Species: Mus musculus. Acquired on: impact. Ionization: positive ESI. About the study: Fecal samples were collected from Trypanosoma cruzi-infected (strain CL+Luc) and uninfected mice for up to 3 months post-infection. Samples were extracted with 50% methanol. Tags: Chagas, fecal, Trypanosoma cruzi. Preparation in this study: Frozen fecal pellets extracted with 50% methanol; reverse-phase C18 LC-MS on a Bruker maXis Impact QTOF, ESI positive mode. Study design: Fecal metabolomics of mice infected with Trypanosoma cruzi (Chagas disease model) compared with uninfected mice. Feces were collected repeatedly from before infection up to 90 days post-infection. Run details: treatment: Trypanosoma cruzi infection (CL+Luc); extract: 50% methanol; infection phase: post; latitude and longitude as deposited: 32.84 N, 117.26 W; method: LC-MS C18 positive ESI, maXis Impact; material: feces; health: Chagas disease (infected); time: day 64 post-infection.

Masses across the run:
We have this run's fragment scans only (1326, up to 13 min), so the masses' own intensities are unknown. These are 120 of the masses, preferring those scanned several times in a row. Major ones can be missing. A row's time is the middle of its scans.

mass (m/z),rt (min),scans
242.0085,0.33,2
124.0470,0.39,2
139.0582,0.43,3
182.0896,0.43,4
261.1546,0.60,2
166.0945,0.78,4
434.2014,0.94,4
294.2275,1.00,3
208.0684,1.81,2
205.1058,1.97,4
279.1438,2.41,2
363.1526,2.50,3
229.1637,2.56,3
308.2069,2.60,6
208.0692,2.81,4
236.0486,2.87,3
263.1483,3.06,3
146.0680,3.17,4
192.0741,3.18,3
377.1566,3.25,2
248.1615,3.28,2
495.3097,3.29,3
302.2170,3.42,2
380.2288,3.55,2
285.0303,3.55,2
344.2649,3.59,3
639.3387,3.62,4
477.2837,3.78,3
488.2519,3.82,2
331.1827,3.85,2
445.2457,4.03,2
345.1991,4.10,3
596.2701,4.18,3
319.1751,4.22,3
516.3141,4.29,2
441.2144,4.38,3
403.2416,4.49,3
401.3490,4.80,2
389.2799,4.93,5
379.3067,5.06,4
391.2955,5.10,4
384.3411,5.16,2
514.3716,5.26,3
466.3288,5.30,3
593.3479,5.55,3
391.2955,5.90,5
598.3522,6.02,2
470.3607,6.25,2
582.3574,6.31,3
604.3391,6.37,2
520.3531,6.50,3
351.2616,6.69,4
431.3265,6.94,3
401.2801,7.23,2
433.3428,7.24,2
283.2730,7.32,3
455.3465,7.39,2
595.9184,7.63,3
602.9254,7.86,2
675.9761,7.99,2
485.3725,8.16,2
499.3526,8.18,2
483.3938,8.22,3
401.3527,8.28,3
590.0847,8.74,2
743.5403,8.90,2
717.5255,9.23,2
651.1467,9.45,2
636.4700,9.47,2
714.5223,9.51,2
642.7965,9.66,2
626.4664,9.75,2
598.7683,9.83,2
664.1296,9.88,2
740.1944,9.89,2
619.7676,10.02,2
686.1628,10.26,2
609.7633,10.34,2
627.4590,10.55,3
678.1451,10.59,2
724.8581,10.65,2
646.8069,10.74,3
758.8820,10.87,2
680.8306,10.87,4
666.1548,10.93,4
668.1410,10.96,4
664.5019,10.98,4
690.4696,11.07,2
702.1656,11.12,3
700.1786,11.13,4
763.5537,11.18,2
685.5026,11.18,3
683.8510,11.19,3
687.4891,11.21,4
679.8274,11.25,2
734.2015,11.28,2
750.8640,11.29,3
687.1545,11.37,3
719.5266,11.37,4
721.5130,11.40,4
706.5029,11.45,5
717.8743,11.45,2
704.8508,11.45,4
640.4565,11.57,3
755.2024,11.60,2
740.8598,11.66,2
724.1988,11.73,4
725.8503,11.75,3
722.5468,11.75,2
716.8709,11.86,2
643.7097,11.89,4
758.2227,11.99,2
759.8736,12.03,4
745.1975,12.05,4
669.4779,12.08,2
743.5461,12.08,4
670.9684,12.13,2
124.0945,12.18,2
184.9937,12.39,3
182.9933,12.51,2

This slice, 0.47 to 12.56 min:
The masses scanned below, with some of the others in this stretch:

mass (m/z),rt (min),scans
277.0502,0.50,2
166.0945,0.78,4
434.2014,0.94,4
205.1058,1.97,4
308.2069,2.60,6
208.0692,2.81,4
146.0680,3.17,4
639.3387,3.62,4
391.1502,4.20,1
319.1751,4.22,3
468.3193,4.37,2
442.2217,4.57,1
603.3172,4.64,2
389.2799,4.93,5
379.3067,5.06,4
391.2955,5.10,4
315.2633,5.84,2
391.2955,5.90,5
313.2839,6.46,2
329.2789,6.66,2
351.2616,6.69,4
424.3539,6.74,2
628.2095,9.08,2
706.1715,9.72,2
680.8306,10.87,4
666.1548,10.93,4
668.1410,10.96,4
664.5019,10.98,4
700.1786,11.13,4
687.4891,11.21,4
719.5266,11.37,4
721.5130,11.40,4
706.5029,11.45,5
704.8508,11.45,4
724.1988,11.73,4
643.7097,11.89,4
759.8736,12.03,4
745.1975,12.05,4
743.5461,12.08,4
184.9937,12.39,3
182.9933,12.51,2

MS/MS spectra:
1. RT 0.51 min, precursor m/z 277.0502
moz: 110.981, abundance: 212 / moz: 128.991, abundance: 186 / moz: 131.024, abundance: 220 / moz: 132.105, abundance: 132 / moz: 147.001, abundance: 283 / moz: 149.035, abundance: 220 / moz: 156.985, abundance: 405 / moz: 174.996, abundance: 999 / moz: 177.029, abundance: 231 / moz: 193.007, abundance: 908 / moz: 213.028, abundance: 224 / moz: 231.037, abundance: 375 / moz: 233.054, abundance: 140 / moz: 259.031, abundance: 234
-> Ranked ion formulas (unconfirmed): C9H13N2O6S+ 0.12. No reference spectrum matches.

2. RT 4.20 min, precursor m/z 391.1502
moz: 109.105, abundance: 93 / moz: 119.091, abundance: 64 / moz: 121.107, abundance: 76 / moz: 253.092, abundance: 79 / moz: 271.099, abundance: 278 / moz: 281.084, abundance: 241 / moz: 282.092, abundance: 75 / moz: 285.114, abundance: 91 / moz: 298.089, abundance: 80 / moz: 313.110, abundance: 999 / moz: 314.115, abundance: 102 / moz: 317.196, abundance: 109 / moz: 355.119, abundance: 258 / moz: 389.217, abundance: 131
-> Reads as metal adduct ion.

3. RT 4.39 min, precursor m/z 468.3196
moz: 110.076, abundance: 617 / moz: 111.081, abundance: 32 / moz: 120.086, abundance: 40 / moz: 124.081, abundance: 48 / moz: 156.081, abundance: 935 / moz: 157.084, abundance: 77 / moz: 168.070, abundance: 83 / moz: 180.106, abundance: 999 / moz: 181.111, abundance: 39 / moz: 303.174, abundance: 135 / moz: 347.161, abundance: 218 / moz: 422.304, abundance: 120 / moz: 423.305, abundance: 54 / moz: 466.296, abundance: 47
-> Ion formula probably C28H42N3O3+. This scan alone may not settle the call.

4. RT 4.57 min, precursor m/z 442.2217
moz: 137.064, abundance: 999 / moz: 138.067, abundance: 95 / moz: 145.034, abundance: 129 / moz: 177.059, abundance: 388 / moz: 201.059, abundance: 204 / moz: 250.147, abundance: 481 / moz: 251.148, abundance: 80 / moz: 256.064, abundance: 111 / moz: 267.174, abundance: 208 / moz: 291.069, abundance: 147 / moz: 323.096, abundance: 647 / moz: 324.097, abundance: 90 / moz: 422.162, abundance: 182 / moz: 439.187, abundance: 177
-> Ranked ion formulas (unconfirmed): C26H30F2NO3+ 0.08. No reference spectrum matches.

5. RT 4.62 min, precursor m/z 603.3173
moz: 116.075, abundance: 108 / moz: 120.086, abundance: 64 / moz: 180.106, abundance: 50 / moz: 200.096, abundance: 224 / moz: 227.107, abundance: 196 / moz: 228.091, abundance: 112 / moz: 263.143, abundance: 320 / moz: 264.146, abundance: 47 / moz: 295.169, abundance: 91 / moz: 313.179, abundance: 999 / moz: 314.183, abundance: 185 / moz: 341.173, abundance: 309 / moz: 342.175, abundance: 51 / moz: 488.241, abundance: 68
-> Ion formula probably C34H43N4O6+. This scan alone may not settle the call.
Fragment ions:
- 341.173 = C16H25N2O6+
- 488.241 = C32H30N3O2+

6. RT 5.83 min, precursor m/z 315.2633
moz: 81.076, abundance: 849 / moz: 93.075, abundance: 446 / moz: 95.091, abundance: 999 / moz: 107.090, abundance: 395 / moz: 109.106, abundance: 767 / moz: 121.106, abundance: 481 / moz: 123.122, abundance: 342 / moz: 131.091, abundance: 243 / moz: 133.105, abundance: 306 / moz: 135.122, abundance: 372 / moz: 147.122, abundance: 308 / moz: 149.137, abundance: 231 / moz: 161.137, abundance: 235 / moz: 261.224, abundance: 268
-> Ion formula probably C17H35N2O3+. This spectrum alone may not be enough to confirm it. Much of the strong signal is not assigned to this ion.

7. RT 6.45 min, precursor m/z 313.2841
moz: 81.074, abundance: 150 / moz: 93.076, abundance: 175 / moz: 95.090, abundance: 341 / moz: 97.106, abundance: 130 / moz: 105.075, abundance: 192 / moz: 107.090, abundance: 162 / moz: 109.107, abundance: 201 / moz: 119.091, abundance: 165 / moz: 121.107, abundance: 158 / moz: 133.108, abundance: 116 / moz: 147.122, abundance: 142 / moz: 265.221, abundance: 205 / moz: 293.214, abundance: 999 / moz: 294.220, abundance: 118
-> Formula: undetermined. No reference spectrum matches.

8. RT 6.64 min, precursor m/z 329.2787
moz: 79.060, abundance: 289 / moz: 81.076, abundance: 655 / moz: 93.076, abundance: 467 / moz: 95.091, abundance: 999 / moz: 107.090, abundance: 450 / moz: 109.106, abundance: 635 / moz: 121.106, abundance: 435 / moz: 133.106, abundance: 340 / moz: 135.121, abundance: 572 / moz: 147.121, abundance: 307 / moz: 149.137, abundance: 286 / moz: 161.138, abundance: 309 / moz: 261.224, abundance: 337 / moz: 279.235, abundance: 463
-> Formula: undetermined. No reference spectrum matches.

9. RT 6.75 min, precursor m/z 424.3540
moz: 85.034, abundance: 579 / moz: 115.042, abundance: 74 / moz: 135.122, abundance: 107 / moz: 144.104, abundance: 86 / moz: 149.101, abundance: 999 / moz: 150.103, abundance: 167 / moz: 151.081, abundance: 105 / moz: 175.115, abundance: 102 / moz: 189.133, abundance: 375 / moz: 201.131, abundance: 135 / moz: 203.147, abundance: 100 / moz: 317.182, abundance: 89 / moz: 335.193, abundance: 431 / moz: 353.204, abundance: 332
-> By mass alone: 144.104 C7H14NO2+. Formula: undetermined. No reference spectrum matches.

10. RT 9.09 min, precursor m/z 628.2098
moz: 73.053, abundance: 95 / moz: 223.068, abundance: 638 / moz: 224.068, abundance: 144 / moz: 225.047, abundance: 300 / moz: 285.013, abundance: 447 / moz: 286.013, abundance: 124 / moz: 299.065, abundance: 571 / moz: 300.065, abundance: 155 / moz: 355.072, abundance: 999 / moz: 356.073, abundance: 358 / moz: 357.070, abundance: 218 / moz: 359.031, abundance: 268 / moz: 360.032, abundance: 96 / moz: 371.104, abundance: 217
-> Reads as siloxane background ion. This scan alone may not settle the call.

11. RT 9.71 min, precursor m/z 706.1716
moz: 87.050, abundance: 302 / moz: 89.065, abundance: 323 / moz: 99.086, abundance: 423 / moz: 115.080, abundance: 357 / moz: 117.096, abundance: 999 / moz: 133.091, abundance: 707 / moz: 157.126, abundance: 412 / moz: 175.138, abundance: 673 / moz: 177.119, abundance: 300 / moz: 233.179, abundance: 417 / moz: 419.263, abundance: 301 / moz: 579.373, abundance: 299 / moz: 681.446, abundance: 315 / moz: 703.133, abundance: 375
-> Ranked ion formulas (unconfirmed): C30H35ClF2NO14+ 1.00. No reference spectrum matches.

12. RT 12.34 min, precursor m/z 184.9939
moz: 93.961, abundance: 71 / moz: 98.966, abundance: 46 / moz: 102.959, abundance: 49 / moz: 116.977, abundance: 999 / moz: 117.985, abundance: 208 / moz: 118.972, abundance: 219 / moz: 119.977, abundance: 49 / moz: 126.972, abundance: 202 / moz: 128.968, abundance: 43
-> Reads as inorganic or metal-containing ion.

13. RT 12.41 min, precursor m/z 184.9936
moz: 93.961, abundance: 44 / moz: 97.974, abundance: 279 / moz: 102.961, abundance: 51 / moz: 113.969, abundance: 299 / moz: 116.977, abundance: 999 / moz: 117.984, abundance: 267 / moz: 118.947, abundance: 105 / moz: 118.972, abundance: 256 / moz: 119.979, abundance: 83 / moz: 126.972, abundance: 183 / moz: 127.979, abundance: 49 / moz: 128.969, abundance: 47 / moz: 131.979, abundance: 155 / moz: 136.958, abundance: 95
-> Reads as inorganic or metal-containing ion.

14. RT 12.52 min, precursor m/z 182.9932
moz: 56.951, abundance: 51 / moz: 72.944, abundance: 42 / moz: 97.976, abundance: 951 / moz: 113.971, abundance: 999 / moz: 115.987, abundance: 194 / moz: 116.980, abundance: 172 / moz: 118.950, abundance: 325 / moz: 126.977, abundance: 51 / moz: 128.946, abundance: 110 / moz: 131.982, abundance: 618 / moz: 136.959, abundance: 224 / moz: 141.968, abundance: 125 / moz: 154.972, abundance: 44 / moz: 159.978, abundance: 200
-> Reads as inorganic or metal-containing ion.

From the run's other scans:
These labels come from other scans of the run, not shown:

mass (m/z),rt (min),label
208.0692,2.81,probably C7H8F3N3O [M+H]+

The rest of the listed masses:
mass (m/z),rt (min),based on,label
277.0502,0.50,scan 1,no label
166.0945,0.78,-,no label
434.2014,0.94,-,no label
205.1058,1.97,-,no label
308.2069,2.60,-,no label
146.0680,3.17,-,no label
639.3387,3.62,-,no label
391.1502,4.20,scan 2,probably a metal adduct ion
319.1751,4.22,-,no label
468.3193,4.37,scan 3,tentatively C28H42N3O3+
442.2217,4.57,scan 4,no label
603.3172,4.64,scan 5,tentatively C34H43N4O6+
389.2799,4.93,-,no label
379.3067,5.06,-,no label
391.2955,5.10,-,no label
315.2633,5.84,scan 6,tentatively C17H35N2O3+ (the spectrum may be mixed)
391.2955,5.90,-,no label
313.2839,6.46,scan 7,no label
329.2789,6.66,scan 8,no label
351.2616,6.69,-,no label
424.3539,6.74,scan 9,no label
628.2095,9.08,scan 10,probably a siloxane background ion
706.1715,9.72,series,"likely an ethoxylated polymer, in a series with steps of C2H4O"
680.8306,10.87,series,"likely an ethoxylated polymer, in a series with steps of C2H4O"
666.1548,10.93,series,"likely an ethoxylated polymer, in a series with steps of C2H4O"
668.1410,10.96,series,"likely an ethoxylated polymer, in a series with steps of C2H4O"
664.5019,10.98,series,"likely an ethoxylated polymer, in a series with steps of C2H4O"
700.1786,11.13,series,"likely an ethoxylated polymer, in a series with steps of C2H4O"
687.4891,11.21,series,"likely an ethoxylated polymer, in a series with steps of C2H4O"
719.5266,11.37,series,"likely an ethoxylated polymer, in a series with steps of C2H4O"
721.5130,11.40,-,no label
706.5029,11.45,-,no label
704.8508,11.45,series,"likely an ethoxylated polymer, in a series with steps of C2H4O"
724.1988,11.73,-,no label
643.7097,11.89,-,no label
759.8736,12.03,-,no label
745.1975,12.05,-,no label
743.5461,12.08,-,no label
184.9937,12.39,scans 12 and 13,probably an inorganic or metal-containing ion
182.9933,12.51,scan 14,probably an inorganic or metal-containing ion